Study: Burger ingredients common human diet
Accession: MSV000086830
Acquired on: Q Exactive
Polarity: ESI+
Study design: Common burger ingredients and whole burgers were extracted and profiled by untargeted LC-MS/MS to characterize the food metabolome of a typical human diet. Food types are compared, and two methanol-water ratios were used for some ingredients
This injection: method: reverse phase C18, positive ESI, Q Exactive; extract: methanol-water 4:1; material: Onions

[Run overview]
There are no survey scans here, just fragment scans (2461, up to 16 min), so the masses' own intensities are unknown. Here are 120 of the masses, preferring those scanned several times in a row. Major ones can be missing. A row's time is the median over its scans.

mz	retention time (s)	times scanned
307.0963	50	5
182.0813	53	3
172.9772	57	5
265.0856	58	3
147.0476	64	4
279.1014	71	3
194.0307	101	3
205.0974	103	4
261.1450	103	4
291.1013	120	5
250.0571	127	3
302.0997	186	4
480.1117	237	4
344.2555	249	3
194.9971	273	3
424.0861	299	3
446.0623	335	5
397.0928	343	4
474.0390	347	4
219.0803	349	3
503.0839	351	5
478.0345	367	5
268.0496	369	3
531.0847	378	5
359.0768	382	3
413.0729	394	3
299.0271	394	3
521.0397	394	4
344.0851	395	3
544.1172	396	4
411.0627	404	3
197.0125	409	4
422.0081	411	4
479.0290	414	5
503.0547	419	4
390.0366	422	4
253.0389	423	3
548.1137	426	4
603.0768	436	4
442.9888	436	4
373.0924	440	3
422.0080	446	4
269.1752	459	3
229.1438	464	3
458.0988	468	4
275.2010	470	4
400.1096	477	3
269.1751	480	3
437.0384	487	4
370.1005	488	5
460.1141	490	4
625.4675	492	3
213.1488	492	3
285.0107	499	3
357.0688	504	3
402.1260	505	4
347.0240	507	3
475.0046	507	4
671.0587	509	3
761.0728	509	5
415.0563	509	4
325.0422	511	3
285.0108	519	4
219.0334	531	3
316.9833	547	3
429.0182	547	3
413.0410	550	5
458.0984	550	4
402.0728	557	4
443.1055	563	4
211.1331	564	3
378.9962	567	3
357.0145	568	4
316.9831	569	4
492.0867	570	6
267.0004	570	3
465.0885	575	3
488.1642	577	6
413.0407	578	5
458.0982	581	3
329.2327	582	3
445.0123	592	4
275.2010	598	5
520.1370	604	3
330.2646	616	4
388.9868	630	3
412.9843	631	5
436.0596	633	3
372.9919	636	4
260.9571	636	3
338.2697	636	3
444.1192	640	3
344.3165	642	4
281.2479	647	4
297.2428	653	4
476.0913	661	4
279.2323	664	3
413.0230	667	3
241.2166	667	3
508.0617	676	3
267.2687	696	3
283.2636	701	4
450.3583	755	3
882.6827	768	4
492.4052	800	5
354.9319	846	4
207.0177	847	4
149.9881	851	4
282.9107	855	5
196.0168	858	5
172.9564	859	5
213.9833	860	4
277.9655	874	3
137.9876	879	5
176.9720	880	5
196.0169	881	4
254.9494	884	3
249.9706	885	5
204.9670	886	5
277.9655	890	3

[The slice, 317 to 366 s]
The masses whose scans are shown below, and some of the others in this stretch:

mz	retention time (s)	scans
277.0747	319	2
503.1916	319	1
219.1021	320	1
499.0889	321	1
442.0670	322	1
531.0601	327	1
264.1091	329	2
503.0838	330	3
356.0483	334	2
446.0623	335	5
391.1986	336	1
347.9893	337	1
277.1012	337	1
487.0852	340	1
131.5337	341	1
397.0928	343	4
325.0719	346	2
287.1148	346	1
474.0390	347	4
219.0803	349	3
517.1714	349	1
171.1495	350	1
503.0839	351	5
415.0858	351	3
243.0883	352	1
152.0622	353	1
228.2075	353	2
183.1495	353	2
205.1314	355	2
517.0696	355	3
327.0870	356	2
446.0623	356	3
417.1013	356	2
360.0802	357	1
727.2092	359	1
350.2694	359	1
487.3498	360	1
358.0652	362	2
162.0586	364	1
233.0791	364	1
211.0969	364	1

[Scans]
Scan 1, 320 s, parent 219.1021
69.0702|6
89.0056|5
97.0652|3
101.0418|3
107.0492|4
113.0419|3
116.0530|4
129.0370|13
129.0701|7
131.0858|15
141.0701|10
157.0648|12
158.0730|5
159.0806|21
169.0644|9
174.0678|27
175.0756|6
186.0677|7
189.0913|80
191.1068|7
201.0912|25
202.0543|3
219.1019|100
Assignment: The ion is C13H15O3+. Estimated probability 1.00.
Peak formulas, by exact mass:
69.0702 C5H9+
107.0492 C7H7O+
129.0701 C10H9+ (loss of C3H6O3)
131.0858 C10H11+ (loss of C3H4O3)
141.0701 C11H9+ (loss of C2H6O3)
157.0648 C11H9O+ (loss of C2H6O2)
159.0806 C11H11O+ (loss of C2H4O2)
169.0644 C12H9O+
174.0678 C11H10O2+•
175.0756 C11H11O2+ (loss of C2H4O)
189.0913 C12H13O2+ (loss of CH2O)
191.1068 C12H15O2+ (loss of CO)
201.0912 C13H13O2+ (loss of H2O)
219.1019 precursor

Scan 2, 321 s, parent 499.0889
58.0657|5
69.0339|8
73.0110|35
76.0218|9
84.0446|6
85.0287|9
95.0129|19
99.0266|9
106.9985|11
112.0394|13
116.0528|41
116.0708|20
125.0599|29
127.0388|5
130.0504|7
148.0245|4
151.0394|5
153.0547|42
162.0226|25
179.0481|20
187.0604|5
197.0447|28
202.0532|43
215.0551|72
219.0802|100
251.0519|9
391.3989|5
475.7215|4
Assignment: Likely metal adduct ion. Estimated probability 0.51.

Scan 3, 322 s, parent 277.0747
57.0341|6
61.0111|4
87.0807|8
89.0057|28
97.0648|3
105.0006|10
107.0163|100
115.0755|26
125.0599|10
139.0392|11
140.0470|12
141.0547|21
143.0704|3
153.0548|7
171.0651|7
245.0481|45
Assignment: Losses from the precursor: CH4O to 245.0481. Formula candidates: C11H17O6S+, score 0.82. The first would be C11H16O6S as [M+H]+. If C11H17O6S+: assigned ions: 245.0481 C10H13O5S+, 171.0651 C8H11O4+, 153.0548 C8H9O3+, 141.0547 C7H9O3+, 139.0392 C7H7O3+, 125.0599 C7H9O2+, 115.0755 C6H11O2+, 107.0163 C3H7O2S+, 105.0006 C3H5O2S+, 89.0057 C3H5OS+, 87.0807 C5H11O+, 61.0111 C2H5S+, 57.0341 C3H5O+.

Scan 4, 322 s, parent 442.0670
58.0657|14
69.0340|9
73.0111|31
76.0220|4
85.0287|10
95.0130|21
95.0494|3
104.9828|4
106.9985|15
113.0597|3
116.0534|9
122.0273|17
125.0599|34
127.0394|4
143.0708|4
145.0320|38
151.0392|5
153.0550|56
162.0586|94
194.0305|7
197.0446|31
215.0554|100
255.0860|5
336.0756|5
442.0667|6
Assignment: By mass alone: 153.0550 C8H9O3+, 125.0599 C7H9O2+, 95.0130 C5H3O2+, 85.0287 C4H5O2+, 69.0340 C4H5O+, 58.0657 C3H8N+.

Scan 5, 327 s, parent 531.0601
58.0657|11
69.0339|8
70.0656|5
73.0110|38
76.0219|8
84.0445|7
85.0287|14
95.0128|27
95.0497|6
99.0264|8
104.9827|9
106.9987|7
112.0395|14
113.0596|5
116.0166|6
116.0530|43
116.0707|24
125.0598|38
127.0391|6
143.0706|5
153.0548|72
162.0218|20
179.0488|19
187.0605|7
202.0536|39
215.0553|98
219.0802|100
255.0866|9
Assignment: By mass alone: 153.0548 C8H9O3+, 143.0706 C7H11O3+, 127.0391 C6H7O3+, 125.0598 C7H9O2+, 116.0707 C5H10NO2+, 113.0596 C6H9O2+, 112.0395 C5H6NO2+, 95.0497 C6H7O+, 95.0128 C5H3O2+, 85.0287 C4H5O2+, 84.0445 C4H6NO+, 70.0656 C4H8N+, 69.0339 C4H5O+, 58.0657 C3H8N+.

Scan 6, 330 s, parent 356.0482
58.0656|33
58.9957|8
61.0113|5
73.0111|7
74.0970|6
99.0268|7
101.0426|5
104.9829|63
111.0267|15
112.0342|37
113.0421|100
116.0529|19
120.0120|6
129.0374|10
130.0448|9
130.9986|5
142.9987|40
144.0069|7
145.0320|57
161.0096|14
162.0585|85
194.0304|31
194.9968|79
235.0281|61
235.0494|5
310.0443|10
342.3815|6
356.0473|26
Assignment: By mass alone: 74.0970 C4H12N+, 58.0656 C3H8N+.

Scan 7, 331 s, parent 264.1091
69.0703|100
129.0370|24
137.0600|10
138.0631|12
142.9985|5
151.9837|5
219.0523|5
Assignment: Formula candidates: C11H22NO2S2+, score 0.86; C10H18NO7+, score 0.08. The first would be C11H21NO2S2 as [M+H]+. If C11H22NO2S2+: peaks explained: 151.9837 C3H6NO2S2+, 142.9985 C6H7S2+, 137.0600 C8H9O2+, 129.0370 C6H9OS+, 69.0703 C5H9+.

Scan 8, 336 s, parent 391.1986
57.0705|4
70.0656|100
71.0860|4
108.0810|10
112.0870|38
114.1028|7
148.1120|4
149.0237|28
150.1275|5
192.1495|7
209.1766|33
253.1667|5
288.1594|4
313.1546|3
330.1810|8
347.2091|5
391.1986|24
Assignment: By mass alone: 150.1275 C10H16N+, 114.1028 C5H12N3+, 112.0870 C5H10N3+, 108.0810 C7H10N+, 70.0656 C4H8N+. Formula candidates: C19H27N4O5+, score 0.08.

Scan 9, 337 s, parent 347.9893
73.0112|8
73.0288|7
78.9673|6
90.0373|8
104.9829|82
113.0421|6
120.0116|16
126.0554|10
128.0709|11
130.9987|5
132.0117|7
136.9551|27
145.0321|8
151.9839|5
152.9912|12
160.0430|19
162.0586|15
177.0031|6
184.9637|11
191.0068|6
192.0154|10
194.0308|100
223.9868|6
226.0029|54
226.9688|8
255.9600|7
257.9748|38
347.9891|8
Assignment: By mass alone: 128.0709 C6H10NO2+, 126.0554 C6H8NO2+, 73.0288 C3H5O2+.

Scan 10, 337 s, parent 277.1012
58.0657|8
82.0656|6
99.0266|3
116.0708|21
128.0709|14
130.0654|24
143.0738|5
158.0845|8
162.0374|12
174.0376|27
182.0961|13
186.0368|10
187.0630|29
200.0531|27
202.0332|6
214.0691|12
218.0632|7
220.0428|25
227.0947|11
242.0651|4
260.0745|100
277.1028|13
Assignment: Ion C14H17N2O2S+, likely [M+H]+ of C14H16N2O2S; structure open. Estimated probability 0.94.
Peak formulas, by exact mass:
58.0657 C3H8N+
82.0656 C5H8N+
116.0708 C5H10NO2+
128.0709 C6H10NO2+
130.0654 C9H8N+
162.0374 C9H8NS+
174.0376 C10H8NS+
182.0961 C13H12N+ (loss of CH5NO2S)
186.0368 C11H8NS+ (loss of C3H9NO2)
187.0630 C11H9NO2+•
200.0531 C12H10NS+ (loss of C2H7NO2)
202.0332 C11H8NOS+ (loss of C3H9NO)
214.0691 C13H12NS+ (loss of CH5NO2)
218.0632 C12H12NOS+ (loss of C2H5NO)
220.0428 C11H10NO2S+ (loss of C3H7N)
227.0947 C14H13NO2+•
260.0745 C14H14NO2S+ (loss of NH3)
277.1028 precursor

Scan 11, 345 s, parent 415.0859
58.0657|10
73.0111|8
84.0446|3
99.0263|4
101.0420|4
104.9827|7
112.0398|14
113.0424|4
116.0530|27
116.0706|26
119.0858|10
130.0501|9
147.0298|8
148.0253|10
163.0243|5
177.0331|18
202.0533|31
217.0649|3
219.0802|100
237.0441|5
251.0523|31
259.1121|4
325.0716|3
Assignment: By mass alone: 130.0501 C5H8NO3+, 119.0858 C9H11+, 116.0706 C5H10NO2+, 112.0398 C5H6NO2+, 58.0657 C3H8N+.

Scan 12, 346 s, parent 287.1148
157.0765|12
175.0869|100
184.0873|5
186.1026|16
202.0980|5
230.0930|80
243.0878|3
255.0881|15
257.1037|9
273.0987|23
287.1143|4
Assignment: Ion C14H15N4O3+, likely [M+H]+ of C14H14N4O3; structure open. Estimated probability 0.96. Likely class: Pteridines and derivatives.
Structure candidates for C14H14N4O3 [M+H]+, most likely first:
10-(methoxymethyl)-7,8-dimethylbenzo[g]pteridine-2,4-dione, COCn1c2nc(=O)[nH]c(=O)c-2nc2cc(C)c(C)cc21 (32%)
10-(2-hydroxyethyl)-7,8-dimethylbenzo[g]pteridine-2,4-dione, Cc1cc2nc3c(=O)[nH]c(=O)nc-3n(CCO)c2cc1C (8%)
COCn1c(=O)nc(O)c2nc3cc(C)c(C)cc3nc21 (in silico) (4%)
Cc1cc2c(cc1C)[n+]([O-])c1c(=O)n(C)c(=O)nc-1n2C (3%)
other (53%)
Peak formulas, by exact mass:
157.0765 C10H9N2+
175.0869 C10H11N2O+
184.0873 C11H10N3+
186.1026 C11H12N3+
202.0980 C11H12N3O+ (loss of C3H3NO2)
230.0930 C12H12N3O2+ (loss of C2H3NO)
255.0881 C13H11N4O2+ (loss of CH4O)
257.1037 C13H13N4O2+ (loss of CH2O)
273.0987 C13H13N4O3+ (loss of CH2)
287.1143 precursor

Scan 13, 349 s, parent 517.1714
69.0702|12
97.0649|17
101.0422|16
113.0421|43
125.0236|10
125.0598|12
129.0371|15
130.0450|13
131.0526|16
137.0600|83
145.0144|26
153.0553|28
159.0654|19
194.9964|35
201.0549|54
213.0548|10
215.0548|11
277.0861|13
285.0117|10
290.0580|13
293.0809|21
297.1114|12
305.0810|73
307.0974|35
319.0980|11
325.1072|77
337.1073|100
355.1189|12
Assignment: The ion is C26H29O11+. Estimated probability 0.97.
Peak formulas, by exact mass:
69.0702 C5H9+
97.0649 C6H9O+
125.0236 C6H5O3+
125.0598 C7H9O2+
137.0600 C8H9O2+
153.0553 C8H9O3+
159.0654 C7H11O4+
201.0549 C12H9O3+
213.0548 C13H9O3+
215.0548 C9H11O6+
277.0861 C18H13O3+
290.0580 C18H10O4+•
293.0809 C18H13O4+
305.0810 C19H13O4+
307.0974 C19H15O4+
319.0980 C20H15O4+
325.1072 C19H17O5+
337.1073 C20H17O5+
355.1189 C20H19O6+

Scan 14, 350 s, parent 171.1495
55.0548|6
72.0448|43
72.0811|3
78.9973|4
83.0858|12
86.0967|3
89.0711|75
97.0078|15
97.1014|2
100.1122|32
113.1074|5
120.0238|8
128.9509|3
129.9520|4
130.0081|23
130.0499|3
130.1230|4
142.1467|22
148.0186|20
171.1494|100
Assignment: Ion C9H19N2O+, likely [M+H]+ of C9H18N2O; structure open. Estimated probability 0.98.
Peak formulas, by exact mass:
55.0548 C4H7+
72.0448 C3H6NO+ (loss of C6H13N)
72.0811 C4H10N+ (loss of C5H9NO)
83.0858 C6H11+ (loss of C3H8N2O)
89.0711 C3H9N2O+ (loss of C6H10)
100.1122 C6H14N+ (loss of C3H5NO)
113.1074 C6H13N2+ (loss of C3H6O)
130.1230 C7H16NO+ (loss of C2H3N)
171.1494 precursor

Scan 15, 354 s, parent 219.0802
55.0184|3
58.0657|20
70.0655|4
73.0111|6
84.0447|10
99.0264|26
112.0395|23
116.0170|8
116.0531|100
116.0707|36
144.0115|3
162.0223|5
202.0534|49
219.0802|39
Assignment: The ion is C8H15N2O3S+. Estimated probability 1.00. Likely class: Carboxylic acids and derivatives.
Peak formulas, by exact mass:
58.0657 C3H8N+
73.0111 C3H5S+
84.0447 C4H6NO+
99.0264 C5H7S+
112.0395 C5H6NO2+
116.0170 C4H6NOS+
116.0531 C5H10NS+
116.0707 C5H10NO2+
162.0223 C5H8NO3S+ (loss of C3H7N)
202.0534 C8H12NO3S+ (loss of NH3)
219.0802 precursor

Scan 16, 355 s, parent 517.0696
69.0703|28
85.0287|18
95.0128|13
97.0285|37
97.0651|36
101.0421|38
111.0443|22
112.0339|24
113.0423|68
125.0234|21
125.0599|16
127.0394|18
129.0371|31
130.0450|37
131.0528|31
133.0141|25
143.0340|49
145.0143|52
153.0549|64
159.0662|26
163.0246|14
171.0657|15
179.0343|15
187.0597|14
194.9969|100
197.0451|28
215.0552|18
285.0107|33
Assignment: By mass alone: 171.0657 C8H11O4+, 153.0549 C8H9O3+, 143.0340 C6H7O4+, 127.0394 C6H7O3+, 125.0599 C7H9O2+, 125.0234 C6H5O3+, 111.0443 C6H7O2+, 97.0651 C6H9O+, 97.0285 C5H5O2+, 95.0128 C5H3O2+, 85.0287 C4H5O2+, 69.0703 C5H9+.

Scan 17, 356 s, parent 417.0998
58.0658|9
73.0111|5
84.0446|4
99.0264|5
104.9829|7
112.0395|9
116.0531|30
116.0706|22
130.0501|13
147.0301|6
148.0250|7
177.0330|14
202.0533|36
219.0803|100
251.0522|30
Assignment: By mass alone: 130.0501 C5H8NO3+, 116.0706 C5H10NO2+, 112.0395 C5H6NO2+, 58.0658 C3H8N+. Formula candidates: C13H25N2O9S2+, score 0.09.

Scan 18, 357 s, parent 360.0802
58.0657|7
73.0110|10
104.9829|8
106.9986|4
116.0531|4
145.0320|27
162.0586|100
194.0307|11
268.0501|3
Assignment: By mass alone: 58.0657 C3H8N+.

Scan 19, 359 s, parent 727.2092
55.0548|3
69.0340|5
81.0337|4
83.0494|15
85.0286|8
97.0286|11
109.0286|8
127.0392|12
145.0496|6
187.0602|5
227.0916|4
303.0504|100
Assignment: The ion is C32H39O19+. Estimated probability 0.92.
Peak formulas, by exact mass:
69.0340 C4H5O+
81.0337 C5H5O+
83.0494 C5H7O+
85.0286 C4H5O2+
97.0286 C5H5O2+
109.0286 C6H5O2+
127.0392 C6H7O3+
145.0496 C6H9O4+
187.0602 C8H11O5+
227.0916 C11H15O5+
303.0504 C15H11O7+

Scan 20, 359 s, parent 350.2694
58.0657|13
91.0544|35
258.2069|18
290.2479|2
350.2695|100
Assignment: Ion C21H36NO3+, likely [M]+ of C21H36NO3; structure open. Estimated probability 0.83.
Structure candidates for C21H36NO3 [M]+, most likely first:
C[N+](C)(CCCCCCCCCCC(O)C(=O)O)Cc1ccccc1 (in silico) (22%)
other (78%)
Peak formulas, by exact mass:
58.0657 C3H8N+
91.0544 C7H7+
258.2069 C14H28NO3+ (loss of C7H8)
290.2479 C19H32NO+ (loss of C2H4O2)
350.2695 precursor

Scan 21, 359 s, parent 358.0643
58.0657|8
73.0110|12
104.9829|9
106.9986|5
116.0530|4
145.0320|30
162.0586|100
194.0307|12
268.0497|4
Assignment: By mass alone: 58.0657 C3H8N+.

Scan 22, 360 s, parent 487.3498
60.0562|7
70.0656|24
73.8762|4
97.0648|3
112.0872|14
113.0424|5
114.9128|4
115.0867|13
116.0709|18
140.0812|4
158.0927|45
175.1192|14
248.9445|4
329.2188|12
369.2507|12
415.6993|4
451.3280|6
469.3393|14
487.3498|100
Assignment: Ion C24H47N4O6+, likely [M+H]+ of C24H46N4O6; structure open. Estimated probability 0.96.
Peak formulas, by exact mass:
70.0656 C4H8N+
97.0648 C6H9O+
112.0872 C5H10N3+
115.0867 C5H11N2O+
116.0709 C5H10NO2+
140.0812 C6H10N3O+
158.0927 C6H12N3O2+
175.1192 C6H15N4O2+
329.2188 C15H29N4O4+
369.2507 C18H33N4O4+
451.3280 C24H43N4O4+ (loss of 2 H2O)
469.3393 C24H45N4O5+ (loss of H2O)
487.3498 precursor

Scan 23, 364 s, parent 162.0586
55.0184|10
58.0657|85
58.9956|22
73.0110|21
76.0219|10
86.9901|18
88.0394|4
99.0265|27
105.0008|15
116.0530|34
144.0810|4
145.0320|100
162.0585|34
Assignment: The ion is C6H12NO2S+. Estimated probability 1.00.
Peak formulas, by exact mass:
55.0184 C3H3O+
58.0657 C3H8N+
58.9956 C2H3S+
73.0110 C3H5S+ (loss of C3H7NO2)
76.0219 C2H6NS+ (loss of C4H6O2)
86.9901 C3H3OS+ (loss of C3H9NO)
99.0265 C5H7S+ (loss of CH5NO2)
105.0008 C3H5O2S+ (loss of C3H7N)
116.0530 C5H10NS+ (loss of CH2O2)
145.0320 C6H9O2S+ (loss of NH3)
162.0585 precursor

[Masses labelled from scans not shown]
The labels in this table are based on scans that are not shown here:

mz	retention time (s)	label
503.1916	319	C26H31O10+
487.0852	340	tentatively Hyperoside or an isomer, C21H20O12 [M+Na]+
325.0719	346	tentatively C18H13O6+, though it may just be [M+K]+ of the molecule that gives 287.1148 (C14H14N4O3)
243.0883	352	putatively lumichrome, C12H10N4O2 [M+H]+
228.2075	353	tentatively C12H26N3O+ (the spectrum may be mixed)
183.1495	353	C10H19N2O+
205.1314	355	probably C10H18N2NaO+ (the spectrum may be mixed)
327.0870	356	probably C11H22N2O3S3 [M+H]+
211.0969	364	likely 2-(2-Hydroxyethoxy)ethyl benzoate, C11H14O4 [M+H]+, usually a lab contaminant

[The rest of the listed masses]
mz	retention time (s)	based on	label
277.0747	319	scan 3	unknown
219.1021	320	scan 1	C13H15O3+
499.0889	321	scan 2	probably a metal adduct ion
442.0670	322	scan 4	unknown
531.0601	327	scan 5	unknown
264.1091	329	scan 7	unknown
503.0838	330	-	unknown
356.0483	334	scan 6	unknown
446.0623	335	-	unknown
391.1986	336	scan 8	unknown
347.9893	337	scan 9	unknown
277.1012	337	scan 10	probably C14H16N2O2S [M+H]+
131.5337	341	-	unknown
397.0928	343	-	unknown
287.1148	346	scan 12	probably C14H14N4O3 [M+H]+
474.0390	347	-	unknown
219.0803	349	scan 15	C8H15N2O3S+
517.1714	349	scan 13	C26H29O11+
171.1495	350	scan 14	probably C9H18N2O [M+H]+
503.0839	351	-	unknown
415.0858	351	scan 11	unknown
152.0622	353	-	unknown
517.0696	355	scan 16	unknown
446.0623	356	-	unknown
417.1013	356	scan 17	unknown
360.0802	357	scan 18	unknown
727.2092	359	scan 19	C32H39O19+
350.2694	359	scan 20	probably C21H36NO3 [M]+
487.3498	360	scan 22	probably C24H46N4O6 [M+H]+
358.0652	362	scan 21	unknown
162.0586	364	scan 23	C6H12NO2S+
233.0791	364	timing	probably [M+Na]+ of the molecule that gives 211.0969 (likely 2-(2-Hydroxyethoxy)ethyl benzoate), usually a lab contaminant

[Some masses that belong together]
- At 364 s, 2 masses probably come from one molecule, likely 2-(2-Hydroxyethoxy)ethyl benzoate (C11H14O4), usually a lab contaminant: 211.0969 [M+H]+ and 233.0791 [M+Na]+.